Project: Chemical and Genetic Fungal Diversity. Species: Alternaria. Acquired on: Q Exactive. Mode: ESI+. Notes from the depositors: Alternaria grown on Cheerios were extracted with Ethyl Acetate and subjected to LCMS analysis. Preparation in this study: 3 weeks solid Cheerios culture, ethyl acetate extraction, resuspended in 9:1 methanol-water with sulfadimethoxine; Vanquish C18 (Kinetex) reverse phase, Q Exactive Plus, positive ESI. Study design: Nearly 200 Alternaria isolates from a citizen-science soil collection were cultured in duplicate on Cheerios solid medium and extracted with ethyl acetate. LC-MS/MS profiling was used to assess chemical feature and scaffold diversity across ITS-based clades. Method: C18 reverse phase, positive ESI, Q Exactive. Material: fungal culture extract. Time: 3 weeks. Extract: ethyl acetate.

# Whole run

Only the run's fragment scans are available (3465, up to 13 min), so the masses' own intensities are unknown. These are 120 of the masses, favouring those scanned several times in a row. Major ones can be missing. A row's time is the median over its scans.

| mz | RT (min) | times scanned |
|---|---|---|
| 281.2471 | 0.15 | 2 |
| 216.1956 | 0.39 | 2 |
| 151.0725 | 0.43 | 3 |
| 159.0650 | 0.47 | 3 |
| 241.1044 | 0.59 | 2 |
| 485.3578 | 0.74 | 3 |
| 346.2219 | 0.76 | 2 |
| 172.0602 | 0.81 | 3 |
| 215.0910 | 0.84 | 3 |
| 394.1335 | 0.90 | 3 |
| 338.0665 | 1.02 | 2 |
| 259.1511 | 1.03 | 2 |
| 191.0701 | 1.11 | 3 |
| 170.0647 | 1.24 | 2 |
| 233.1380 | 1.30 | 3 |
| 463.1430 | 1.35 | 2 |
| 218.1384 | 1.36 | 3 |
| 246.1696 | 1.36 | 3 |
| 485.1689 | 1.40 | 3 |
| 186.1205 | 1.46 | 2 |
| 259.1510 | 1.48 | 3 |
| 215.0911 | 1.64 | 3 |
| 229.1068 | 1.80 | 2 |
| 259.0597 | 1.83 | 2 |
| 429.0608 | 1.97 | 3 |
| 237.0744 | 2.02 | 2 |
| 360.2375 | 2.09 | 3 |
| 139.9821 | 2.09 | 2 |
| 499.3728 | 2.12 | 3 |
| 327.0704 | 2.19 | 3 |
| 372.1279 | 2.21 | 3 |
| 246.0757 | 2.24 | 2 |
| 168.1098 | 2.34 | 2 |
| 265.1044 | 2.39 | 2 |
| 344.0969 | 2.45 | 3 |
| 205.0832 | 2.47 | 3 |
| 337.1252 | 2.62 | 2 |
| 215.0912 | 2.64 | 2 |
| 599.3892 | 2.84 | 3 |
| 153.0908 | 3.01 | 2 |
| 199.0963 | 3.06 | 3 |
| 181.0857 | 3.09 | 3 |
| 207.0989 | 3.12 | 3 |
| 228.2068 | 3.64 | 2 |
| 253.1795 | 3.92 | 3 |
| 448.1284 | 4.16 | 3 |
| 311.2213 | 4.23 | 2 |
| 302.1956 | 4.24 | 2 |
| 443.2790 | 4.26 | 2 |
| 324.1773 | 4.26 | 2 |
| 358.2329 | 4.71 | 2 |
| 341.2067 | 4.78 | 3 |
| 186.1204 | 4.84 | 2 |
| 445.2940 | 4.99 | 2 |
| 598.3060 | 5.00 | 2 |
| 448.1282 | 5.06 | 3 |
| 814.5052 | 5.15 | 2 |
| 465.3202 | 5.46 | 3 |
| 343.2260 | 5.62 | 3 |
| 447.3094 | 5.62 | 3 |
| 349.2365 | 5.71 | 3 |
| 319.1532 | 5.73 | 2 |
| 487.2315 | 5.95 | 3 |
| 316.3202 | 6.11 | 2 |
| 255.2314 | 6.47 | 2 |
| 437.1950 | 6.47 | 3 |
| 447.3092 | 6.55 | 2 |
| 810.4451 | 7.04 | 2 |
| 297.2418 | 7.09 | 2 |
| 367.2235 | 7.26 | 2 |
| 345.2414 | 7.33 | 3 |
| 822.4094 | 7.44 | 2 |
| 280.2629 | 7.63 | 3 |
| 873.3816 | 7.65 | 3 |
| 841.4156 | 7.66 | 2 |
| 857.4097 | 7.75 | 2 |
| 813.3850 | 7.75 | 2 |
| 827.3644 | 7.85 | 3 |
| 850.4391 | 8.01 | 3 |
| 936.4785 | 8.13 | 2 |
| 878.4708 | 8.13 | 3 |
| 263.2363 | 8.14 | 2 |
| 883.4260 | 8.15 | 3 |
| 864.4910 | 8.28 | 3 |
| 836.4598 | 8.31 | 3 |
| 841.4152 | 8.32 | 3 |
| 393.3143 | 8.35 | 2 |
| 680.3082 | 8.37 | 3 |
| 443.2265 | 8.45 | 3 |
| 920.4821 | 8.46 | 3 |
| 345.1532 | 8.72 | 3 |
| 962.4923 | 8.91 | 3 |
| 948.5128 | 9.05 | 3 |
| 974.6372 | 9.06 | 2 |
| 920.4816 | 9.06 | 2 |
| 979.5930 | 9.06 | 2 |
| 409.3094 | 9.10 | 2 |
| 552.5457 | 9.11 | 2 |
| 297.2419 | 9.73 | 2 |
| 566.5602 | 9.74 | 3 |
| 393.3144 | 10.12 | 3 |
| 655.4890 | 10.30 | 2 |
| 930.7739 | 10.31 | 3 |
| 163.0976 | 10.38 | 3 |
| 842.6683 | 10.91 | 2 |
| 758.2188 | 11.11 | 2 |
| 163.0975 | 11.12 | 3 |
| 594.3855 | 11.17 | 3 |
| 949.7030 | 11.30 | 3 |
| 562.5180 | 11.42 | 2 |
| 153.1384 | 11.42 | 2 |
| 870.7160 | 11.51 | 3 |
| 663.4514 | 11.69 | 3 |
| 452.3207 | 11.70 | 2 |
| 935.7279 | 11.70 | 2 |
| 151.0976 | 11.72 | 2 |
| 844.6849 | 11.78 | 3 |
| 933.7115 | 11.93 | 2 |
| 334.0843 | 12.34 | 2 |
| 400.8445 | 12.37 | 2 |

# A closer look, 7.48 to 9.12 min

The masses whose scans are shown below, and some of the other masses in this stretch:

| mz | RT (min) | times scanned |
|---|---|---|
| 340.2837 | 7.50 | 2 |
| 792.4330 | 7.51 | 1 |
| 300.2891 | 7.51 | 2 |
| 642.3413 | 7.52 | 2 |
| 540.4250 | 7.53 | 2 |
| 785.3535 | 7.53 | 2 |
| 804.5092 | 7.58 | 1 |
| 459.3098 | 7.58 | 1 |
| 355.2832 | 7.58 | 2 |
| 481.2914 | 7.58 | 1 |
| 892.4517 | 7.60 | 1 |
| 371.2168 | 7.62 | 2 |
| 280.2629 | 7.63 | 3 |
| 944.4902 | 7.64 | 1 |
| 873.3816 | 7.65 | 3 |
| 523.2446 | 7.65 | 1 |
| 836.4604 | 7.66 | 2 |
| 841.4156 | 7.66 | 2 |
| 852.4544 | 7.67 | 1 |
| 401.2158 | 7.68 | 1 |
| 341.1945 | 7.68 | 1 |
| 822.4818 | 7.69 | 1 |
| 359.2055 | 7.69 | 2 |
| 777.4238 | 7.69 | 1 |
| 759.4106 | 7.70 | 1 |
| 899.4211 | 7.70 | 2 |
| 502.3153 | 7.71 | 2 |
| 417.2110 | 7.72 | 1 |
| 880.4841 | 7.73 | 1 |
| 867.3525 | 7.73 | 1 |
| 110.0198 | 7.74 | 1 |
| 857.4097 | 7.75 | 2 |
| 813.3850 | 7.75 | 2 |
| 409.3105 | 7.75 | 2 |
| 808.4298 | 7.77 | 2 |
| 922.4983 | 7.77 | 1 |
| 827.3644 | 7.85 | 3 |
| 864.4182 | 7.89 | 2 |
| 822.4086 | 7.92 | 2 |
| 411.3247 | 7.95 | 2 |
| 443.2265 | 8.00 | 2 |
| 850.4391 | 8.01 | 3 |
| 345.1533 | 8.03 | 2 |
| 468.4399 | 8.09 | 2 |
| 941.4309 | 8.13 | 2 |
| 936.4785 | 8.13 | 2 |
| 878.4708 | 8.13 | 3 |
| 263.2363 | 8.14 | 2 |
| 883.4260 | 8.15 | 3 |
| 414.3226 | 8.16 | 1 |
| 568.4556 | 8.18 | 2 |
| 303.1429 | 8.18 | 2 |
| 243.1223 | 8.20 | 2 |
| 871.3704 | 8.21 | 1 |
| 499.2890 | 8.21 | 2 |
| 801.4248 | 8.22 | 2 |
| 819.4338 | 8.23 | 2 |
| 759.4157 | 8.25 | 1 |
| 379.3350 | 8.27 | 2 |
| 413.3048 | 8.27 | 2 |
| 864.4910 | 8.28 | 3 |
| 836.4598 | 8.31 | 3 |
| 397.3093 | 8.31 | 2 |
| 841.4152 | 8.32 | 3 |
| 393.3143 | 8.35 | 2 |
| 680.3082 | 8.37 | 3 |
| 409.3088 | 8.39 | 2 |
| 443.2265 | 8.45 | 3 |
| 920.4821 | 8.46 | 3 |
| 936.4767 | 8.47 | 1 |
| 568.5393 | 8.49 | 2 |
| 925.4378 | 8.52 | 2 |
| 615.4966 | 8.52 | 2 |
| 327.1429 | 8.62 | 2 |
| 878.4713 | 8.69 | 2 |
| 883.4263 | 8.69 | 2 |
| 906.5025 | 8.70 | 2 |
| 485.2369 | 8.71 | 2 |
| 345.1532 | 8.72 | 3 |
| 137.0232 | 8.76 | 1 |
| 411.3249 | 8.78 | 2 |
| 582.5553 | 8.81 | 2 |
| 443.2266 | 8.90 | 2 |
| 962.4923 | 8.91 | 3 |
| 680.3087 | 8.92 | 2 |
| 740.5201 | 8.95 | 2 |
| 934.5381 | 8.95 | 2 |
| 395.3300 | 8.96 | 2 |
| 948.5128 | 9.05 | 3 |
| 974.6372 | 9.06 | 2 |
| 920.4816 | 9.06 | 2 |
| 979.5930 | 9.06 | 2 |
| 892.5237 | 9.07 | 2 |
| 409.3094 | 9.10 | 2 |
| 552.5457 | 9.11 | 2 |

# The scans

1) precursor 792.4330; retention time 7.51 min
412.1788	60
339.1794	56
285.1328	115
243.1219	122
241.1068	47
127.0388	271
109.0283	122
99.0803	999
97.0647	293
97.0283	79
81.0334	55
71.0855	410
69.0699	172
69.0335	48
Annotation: Fragments: 243.1219 C12H19O5+, 127.0388 C6H7O3+, 99.0803 C6H11O+, 97.0647 C6H9O+, 71.0855 C5H11+, 69.0699 C5H9+. Best ion formula, uncertain: C38H66NO16+. (p = 0.77)

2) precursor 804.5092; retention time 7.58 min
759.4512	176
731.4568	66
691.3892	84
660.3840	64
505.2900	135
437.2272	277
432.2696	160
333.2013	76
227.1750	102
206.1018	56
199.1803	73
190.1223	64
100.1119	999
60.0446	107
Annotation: Precursor loses C2H7N to 759.4512. Low-mass fragments fit 100.1119 C6H14N+, 60.0446 C2H6NO+. Formula: undetermined. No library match.

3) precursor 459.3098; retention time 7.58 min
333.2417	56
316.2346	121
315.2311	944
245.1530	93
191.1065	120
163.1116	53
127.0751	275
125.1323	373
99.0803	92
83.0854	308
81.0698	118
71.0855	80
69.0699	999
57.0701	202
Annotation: Peaks explained: 315.2311 C21H31O2+, 69.0699 C5H9+. [M+H]+ of C28H42O5; a weak lead is Chaxine B, CC(C)C(C)C=CC(C)C1CCC2C(=CC(=O)OC3(C)CCC(O)CC3=O)C(=O)CCC21C or something close to it. (p = 0.52). Likely class: Prenol lipids.
Possible structures for C28H42O5 [M+H]+ (probability):
Chaxine B, CC(C)C(C)C=CC(C)C1CCC2C(=CC(=O)OC3(C)CCC(O)CC3=O)C(=O)CCC21C (0.38)
CC(C)C(C)C=CC(C)C1CCC2C(=CC(=O)OC3CCC(C)(O)C(=O)C3)C(=O)CCC21C (0.22)
other (0.40)

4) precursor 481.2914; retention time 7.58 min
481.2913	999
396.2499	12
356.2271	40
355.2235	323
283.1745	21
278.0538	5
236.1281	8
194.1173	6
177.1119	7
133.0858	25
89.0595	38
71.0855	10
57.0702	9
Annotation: Appears at about the same time as scan 3, and the two masses fit one molecule, C28H42O5, as [M+H]+ there and [M+Na]+ here. That would make the ion C28H42NaO5+.
Possible structures for C28H42O5 [M+Na]+ (probability):
Chaxine B, CC(C)C(C)C=CC(C)C1CCC2C(=CC(=O)OC3(C)CCC(O)CC3=O)C(=O)CCC21C (0.23)
other (0.77)

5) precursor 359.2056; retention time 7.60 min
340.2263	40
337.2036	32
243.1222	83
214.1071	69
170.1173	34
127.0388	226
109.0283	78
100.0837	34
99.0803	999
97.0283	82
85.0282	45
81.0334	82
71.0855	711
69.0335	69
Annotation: Best ion formula, uncertain: C18H31O7+. This scan alone may not settle the call. (p = 0.85)

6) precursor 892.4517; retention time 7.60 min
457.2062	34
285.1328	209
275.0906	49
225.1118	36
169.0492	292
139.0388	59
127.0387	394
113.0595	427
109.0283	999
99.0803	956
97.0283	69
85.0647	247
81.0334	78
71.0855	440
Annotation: Peaks explained: 109.0283 C6H5O2+, 99.0803 C6H11O+, 71.0855 C5H11+. Best ion formula, uncertain: C42H70NO19+. (p = 0.62)

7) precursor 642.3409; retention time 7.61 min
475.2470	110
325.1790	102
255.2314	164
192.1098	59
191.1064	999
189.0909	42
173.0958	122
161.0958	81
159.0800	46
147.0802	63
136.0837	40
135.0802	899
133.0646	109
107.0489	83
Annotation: Assigned ions: 475.2470 C30H35O5+, 255.2314 C16H31O2+, 191.1064 C12H15O2+, 173.0958 C12H13O+, 135.0802 C9H11O+, 133.0646 C9H9O+. Likely CC(C)(c1ccc(OCC(O)COc2ccc(C(C)(C)c3ccc(OCC4CO4)cc3)cc2)cc1)c1ccc(OCC2CO2)cc1 (C39H44O7, [M+NH4]+). (p = 0.70). Likely class: Benzene and substituted derivatives.
Possible structures for C39H44O7 [M+NH4]+ (probability):
CC(C)(c1ccc(OCC(O)COc2ccc(C(C)(C)c3ccc(OCC4CO4)cc3)cc2)cc1)c1ccc(OCC2CO2)cc1 (0.70)
other (0.30)

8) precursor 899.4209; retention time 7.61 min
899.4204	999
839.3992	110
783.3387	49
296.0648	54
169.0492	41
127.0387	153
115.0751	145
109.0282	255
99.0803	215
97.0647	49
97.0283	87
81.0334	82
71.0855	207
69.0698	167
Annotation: Precursor loses C2H4O2 to 839.3992. Assigned ions: 109.0282 C6H5O2+, 99.0803 C6H11O+, 71.0855 C5H11+. Best ion formula, uncertain: C42H68NaO19+. (p = 0.56)

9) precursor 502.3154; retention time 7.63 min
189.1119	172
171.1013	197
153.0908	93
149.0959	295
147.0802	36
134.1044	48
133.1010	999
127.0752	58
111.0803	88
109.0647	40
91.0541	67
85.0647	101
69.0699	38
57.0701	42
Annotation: [M+NH4]+ of C29H40O6; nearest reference CCCc1ccc(C2OC(C(O)CO)C3OC(c4ccc(CCC)cc4)OC(CCC)C3O2)cc1, or a close isomer. Compound class: Benzene and substituted derivatives.

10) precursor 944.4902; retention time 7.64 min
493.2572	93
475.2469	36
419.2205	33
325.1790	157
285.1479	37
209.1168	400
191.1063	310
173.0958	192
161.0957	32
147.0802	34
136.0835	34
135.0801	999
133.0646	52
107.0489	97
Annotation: Assigned ions: 209.1168 C12H17O3+, 191.1063 C12H15O2+, 135.0801 C9H11O+. Ion C57H70NO11+, likely [M+NH4]+ of C57H66O11; structure open. (p = 0.85).
Possible structures for C57H66O11 [M+NH4]+ (probability):
CC(C)(c1ccc(OCC(O)CO)cc1)c1ccc(OCC(O)COc2ccc(C(C)(C)c3ccc(OCC(O)COc4ccc(C(C)(C)c5ccc(OCC6CO6)cc5)cc4)cc3)cc2)cc1 (in silico) (0.16)
other (0.84)

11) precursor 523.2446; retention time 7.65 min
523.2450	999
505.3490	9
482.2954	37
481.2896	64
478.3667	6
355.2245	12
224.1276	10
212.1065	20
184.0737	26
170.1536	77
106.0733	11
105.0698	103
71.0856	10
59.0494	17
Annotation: Comes out with scan 9, and together they fit one molecule, C29H40O6, as [M+NH4]+ there and [M+K]+ here. That would make the ion C29H40KO6+.

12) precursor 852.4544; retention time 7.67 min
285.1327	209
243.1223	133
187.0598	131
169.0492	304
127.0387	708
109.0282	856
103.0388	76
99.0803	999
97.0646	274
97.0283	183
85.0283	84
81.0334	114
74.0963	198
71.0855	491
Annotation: Low-mass fragments fit 169.0492 C8H9O4+, 127.0387 C6H7O3+, 109.0282 C6H5O2+, 99.0803 C6H11O+, 71.0855 C5H11+. Formula: undetermined. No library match.

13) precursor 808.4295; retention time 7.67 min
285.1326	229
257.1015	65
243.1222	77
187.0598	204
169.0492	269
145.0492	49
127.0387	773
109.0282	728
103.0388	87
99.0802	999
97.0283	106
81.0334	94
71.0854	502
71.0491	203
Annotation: Ion C38H66NO17+, likely [M+NH4]+ of C38H62O17; structure open. (p = 0.77)

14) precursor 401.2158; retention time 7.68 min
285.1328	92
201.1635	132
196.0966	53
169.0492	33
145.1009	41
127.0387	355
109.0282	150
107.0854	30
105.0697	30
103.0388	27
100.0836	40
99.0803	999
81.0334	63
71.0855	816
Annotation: Ion C20H33O8+, likely [M+H]+ of C20H32O8; structure open. (p = 0.74)

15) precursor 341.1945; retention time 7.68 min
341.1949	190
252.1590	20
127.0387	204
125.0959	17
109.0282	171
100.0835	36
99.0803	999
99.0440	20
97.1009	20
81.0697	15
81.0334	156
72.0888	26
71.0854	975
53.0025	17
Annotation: Low-mass fragments fit 127.0387 C6H7O3+, 109.0282 C6H5O2+, 99.0803 C6H11O+, 81.0334 C5H5O+, 71.0854 C5H11+. Formula candidates: C18H29O6+, score 0.61. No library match.

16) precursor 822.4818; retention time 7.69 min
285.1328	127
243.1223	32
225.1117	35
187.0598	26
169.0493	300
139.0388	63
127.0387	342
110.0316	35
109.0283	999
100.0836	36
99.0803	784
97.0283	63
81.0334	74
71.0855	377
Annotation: Low-mass fragments fit 169.0493 C8H9O4+, 127.0387 C6H7O3+, 109.0283 C6H5O2+, 99.0803 C6H11O+, 71.0855 C5H11+. Formula: undetermined. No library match.

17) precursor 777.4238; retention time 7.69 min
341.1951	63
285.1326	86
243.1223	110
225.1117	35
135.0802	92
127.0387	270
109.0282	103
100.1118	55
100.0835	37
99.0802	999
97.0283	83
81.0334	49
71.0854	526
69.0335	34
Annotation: Best ion formula, uncertain: C38H65O16+. This ion alone may not settle the call. (p = 0.63)

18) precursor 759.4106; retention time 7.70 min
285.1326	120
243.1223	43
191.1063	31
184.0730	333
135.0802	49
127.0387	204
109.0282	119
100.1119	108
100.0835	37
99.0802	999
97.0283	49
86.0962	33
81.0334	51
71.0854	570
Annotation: Low-mass fragments fit 127.0387 C6H7O3+, 109.0282 C6H5O2+, 100.1119 C6H14N+, 99.0802 C6H11O+, 71.0854 C5H11+. Formula: undetermined. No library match.

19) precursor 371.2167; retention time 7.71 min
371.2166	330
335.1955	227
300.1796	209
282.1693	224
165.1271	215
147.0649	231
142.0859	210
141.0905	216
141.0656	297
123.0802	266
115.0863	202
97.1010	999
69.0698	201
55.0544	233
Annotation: Precursor loses 2 H2O to 335.1955. Formula candidates: C18H31N2O6+, score 0.79. The first would be C18H30N2O6 as [M+H]+. If C18H31N2O6+: fragment formulas: 335.1955 C18H27N2O4+, 147.0649 C6H11O4+, 141.0656 C6H9N2O2+, 123.0802 C8H11O+, 97.1010 C7H13+, 55.0544 C4H7+. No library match.

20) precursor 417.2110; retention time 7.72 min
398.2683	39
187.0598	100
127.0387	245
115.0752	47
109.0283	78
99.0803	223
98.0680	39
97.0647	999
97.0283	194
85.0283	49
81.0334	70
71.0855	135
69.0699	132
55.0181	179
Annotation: Assigned ions: 127.0387 C6H7O3+, 99.0803 C6H11O+, 97.0647 C6H9O+, 97.0283 C5H5O2+, 71.0855 C5H11+, 55.0181 C3H3O+. Best ion formula, uncertain: C20H33O9+. (p = 0.81)

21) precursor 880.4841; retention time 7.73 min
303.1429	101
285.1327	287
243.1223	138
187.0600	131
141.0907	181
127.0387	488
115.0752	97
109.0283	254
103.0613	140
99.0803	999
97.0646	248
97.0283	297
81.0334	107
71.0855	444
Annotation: Best ion formula, uncertain: C42H74NO18+. (p = 0.56)

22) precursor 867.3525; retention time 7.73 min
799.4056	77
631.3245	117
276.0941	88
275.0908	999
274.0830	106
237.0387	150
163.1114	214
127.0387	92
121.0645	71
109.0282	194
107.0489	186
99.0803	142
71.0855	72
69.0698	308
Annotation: Low-mass fragments fit 163.1114 C11H15O+, 109.0282 C6H5O2+, 107.0489 C7H7O+, 99.0803 C6H11O+, 69.0698 C5H9+. Formula: undetermined. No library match.

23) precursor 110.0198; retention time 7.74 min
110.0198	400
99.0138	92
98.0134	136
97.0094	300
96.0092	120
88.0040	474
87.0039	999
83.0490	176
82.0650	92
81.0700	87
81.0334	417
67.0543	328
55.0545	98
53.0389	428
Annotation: Likely inorganic or metal-containing ion. This scan alone may not settle the call. (p = 0.89)

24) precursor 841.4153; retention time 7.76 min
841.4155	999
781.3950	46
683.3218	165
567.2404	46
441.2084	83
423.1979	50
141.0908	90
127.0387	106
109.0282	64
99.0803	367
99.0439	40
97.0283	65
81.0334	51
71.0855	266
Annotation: Precursor loses C2H4O2 to 781.3950. Fragment formulas: 683.3218 C32H52NaO14+, 441.2084 C20H34NaO9+, 141.0908 C8H13O2+, 127.0387 C6H7O3+, 99.0803 C6H11O+, 71.0855 C5H11+. Best ion formula, uncertain: C40H66NaO17+. (p = 0.64)

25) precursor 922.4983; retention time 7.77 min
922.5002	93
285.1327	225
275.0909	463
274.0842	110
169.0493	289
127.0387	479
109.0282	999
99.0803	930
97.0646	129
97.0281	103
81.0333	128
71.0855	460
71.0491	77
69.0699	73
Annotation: Low-mass fragments fit 169.0493 C8H9O4+, 127.0387 C6H7O3+, 109.0282 C6H5O2+, 99.0803 C6H11O+, 71.0855 C5H11+. Formula: undetermined. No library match.

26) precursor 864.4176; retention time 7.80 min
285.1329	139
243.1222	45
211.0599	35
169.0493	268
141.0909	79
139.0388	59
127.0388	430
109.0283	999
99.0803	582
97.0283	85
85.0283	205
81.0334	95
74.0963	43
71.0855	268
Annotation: [M+NH4]+ of C40H62O19; a weak lead is CCC(C)CC(=O)OC1C(COC(C)=O)OC(OC2(COC(C)=O)OC(COC(C)=O)C(OC(C)=O)C2OC(C)=O)C(OC(=O)CC(C)CC)C1OC(=O)CC(C)CC or something close to it. (p = 0.51)

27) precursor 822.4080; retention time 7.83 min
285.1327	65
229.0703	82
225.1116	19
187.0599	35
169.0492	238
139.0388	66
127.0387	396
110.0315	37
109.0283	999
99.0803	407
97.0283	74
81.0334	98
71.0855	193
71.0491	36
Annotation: Ion C38H64NO18+, likely [M+NH4]+ of C38H60O18; structure open. (p = 0.88)

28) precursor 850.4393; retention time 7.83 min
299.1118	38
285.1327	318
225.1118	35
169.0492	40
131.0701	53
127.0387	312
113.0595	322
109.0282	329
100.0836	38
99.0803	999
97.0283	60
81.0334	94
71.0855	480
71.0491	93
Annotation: Low-mass fragments fit 127.0387 C6H7O3+, 113.0595 C6H9O2+, 109.0282 C6H5O2+, 99.0803 C6H11O+, 71.0855 C5H11+. Formula: undetermined. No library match.

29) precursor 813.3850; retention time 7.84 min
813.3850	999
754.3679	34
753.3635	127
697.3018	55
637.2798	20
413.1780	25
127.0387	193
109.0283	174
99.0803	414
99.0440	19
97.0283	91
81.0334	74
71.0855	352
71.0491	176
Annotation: Comes out with scan 13, and the two masses fit one molecule, C38H62O17, as [M+NH4]+ there and [M+Na]+ here. The ion is then C38H62NaO17+.

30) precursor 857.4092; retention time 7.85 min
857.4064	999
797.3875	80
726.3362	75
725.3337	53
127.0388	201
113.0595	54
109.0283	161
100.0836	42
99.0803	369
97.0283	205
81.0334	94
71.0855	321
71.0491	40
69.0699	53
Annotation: Precursor loses C2H4O2 to 797.3875. Low-mass fragments fit 127.0388 C6H7O3+, 109.0283 C6H5O2+, 99.0803 C6H11O+, 97.0283 C5H5O2+, 71.0855 C5H11+. Formula: undetermined. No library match.

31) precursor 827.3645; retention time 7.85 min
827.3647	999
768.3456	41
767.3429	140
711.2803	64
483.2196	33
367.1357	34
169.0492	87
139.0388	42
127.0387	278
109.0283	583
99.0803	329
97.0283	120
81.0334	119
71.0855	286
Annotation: Appears at about the same time as scan 27, and together they fit one molecule, C38H60O18, as [M+NH4]+ there and [M+Na]+ here. The ion is then C38H60NaO18+.

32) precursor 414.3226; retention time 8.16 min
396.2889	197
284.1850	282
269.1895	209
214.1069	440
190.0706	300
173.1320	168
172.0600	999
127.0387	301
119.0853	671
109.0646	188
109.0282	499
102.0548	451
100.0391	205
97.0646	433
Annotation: Low-mass fragments fit 127.0387 C6H7O3+, 119.0853 C9H11+, 109.0282 C6H5O2+, 102.0548 C4H8NO2+, 97.0646 C6H9O+. Formula: undetermined. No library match.

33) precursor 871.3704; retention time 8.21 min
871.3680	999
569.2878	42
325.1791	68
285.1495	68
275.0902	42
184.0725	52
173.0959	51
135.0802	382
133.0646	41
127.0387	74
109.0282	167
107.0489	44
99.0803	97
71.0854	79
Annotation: Low-mass fragments fit 135.0802 C9H11O+, 127.0387 C6H7O3+, 109.0282 C6H5O2+, 99.0803 C6H11O+, 71.0854 C5H11+. Formula: undetermined. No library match.

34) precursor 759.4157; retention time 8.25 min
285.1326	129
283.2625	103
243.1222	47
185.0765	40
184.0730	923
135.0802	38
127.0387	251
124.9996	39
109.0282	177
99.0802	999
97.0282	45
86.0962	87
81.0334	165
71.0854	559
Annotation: Low-mass fragments fit 127.0387 C6H7O3+, 109.0282 C6H5O2+, 99.0802 C6H11O+, 81.0334 C5H5O+, 71.0854 C5H11+. Formula candidates: C39H59N4O11+, score 0.10. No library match.

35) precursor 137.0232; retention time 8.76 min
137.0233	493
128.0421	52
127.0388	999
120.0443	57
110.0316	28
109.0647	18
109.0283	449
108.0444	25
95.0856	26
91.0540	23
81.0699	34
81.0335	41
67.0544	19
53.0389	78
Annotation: Precursor loses CO to 109.0283. Composition C7H5O3+; not identified further.

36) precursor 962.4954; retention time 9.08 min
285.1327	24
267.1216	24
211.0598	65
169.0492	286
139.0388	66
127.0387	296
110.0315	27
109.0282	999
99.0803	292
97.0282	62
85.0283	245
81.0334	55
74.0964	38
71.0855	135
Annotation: Best ion formula, uncertain: C46H76NO20+. (p = 0.60)

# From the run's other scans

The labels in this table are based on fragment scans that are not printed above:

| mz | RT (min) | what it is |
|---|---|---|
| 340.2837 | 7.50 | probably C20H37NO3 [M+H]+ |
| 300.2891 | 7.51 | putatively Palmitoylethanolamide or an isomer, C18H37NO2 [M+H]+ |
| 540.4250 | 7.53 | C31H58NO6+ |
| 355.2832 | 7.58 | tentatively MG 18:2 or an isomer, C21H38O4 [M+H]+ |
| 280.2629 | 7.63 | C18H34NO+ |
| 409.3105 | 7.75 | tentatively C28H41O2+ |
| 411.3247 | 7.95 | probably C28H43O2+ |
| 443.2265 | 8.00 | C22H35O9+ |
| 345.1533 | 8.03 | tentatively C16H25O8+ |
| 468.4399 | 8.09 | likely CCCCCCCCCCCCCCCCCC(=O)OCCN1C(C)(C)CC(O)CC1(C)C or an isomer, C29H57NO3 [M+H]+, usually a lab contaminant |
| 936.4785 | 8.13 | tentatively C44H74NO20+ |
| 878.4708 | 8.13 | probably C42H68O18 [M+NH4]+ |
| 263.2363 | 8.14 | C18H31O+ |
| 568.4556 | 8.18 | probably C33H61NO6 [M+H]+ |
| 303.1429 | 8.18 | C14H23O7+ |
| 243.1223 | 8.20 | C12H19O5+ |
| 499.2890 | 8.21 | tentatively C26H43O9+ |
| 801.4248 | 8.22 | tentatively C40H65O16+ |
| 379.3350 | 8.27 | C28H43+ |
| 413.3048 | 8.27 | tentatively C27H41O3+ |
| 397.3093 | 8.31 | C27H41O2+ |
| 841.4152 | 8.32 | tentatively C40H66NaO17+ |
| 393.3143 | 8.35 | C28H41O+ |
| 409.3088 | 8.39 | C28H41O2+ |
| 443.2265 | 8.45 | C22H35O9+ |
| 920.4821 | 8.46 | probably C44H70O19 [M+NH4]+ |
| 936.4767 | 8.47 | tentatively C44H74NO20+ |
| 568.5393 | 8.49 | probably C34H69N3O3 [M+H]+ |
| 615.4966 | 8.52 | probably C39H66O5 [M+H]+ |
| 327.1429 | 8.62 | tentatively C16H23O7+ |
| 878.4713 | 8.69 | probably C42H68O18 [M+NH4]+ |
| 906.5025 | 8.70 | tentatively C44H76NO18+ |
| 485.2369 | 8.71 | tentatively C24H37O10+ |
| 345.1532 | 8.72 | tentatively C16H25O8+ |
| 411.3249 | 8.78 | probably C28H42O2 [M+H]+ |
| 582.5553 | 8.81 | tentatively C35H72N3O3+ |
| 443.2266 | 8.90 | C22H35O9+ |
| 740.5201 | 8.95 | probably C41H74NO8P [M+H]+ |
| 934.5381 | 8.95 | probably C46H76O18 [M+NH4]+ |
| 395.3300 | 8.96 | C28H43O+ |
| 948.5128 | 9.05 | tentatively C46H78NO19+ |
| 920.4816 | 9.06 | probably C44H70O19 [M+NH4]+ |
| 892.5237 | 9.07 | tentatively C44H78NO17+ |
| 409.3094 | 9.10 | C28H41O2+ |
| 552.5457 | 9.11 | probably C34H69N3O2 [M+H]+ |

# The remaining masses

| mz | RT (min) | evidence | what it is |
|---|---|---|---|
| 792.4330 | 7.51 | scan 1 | tentatively C38H66NO16+ |
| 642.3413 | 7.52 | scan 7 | likely CC(C)(c1ccc(OCC(O)COc2ccc(C(C)(C)c3ccc(OCC4CO4)cc3)cc2)cc1)c1ccc(OCC2CO2)cc1, C39H44O7 [M+NH4]+, usually a lab contaminant |
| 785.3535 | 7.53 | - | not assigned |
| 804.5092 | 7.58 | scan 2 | not assigned |
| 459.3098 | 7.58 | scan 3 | tentatively Chaxine B or an isomer, C28H42O5 [M+H]+ |
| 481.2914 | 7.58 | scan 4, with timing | probably [M+Na]+ of the molecule that gives 459.3098 (tentatively Chaxine B or an isomer) |
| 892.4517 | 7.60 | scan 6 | tentatively C42H70NO19+ |
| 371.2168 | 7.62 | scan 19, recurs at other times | not assigned (perhaps background, or a peak's tail) |
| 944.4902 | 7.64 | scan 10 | probably C57H66O11 [M+NH4]+ |
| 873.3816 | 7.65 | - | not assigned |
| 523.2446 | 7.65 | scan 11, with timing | probably [M+K]+ of the molecule that gives 502.3153 (C29H40O6) |
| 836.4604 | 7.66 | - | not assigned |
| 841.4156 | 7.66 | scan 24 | tentatively C40H66NaO17+ |
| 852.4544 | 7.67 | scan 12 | not assigned |
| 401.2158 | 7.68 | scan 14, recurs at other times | probably C20H32O8 [M+H]+ (perhaps background, or a peak's tail) |
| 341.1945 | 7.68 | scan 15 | not assigned |
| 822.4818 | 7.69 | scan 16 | not assigned |
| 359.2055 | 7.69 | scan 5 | tentatively C18H31O7+ |
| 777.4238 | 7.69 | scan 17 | tentatively C38H65O16+ |
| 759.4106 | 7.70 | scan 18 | not assigned |
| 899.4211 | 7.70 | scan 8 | tentatively C42H68NaO19+ |
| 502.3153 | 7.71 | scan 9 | tentatively CCCc1ccc(C2OC(C(O)CO)C3OC(c4ccc(CCC)cc4)OC(CCC)C3O2)cc1 or an isomer, C29H40O6 [M+NH4]+ |
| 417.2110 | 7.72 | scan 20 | tentatively C20H33O9+ |
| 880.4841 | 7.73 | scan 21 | tentatively C42H74NO18+ |
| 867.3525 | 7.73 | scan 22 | not assigned |
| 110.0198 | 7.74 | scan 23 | probably an inorganic or metal-containing ion |
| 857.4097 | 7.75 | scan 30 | not assigned |
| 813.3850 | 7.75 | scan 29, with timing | probably [M+Na]+ of the molecule that gives 808.4298 (C38H62O17) |
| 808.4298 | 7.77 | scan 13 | probably C38H62O17 [M+NH4]+ |
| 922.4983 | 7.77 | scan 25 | not assigned |
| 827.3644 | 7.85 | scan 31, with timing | probably [M+Na]+ of the molecule that gives 822.4086 (C38H60O18) |
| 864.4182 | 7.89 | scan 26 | tentatively CCC(C)CC(=O)OC1C(COC(C)=O)OC(OC2(COC(C)=O)OC(COC(C)=O)C(OC(C)=O)C2OC(C)=O)C(OC(=O)CC(C)CC)C1OC(=O)CC(C)CC or an isomer, C40H62O19 [M+NH4]+ |
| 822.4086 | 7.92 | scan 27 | probably C38H60O18 [M+NH4]+ |
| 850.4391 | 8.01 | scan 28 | not assigned |
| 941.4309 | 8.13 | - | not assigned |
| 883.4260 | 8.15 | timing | probably [M+Na]+ of the molecule that gives 878.4708 (C42H68O18) |
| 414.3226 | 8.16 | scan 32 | not assigned |
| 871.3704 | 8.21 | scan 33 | not assigned |
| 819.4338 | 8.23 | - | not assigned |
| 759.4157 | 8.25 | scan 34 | not assigned |
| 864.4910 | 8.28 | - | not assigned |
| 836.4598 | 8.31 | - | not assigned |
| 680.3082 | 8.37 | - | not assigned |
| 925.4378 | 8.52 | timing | probably [M+Na]+ of the molecule that gives 920.4821 (C44H70O19) |
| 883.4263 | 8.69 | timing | probably [M+Na]+ of the molecule that gives 878.4713 (C42H68O18) |
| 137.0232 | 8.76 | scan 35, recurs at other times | probably C7H5O3+ (perhaps background, or a peak's tail) |
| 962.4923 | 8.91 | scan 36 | tentatively C46H76NO20+ |
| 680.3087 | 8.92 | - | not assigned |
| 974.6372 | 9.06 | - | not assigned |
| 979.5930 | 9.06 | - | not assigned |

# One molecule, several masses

- At 7.58 min, 2 masses probably come from one molecule, tentatively Chaxine B or an isomer (C28H42O5): 459.3098 [M+H]+ and 481.2914 [M+Na]+.
- At 7.71 min, 2 masses probably come from one molecule, tentatively CCCc1ccc(C2OC(C(O)CO)C3OC(c4ccc(CCC)cc4)OC(CCC)C3O2)cc1 or an isomer (C29H40O6): 502.3153 [M+NH4]+ and 523.2446 [M+K]+.
- At 7.77 min, 2 masses probably come from one molecule, C38H62O17: 808.4298 [M+NH4]+ and 813.3850 [M+Na]+.
- At 7.92 min, 2 masses probably come from one molecule, C38H60O18: 822.4086 [M+NH4]+ and 827.3644 [M+Na]+.
- At 8.13 min, 2 masses probably come from one molecule, C42H68O18: 878.4708 [M+NH4]+ and 883.4260 [M+Na]+.
- At 8.46 min, 2 masses probably come from one molecule, C44H70O19: 920.4821 [M+NH4]+ and 925.4378 [M+Na]+.
- At 8.69 min, 2 masses probably come from one molecule, C42H68O18: 878.4713 [M+NH4]+ and 883.4263 [M+Na]+.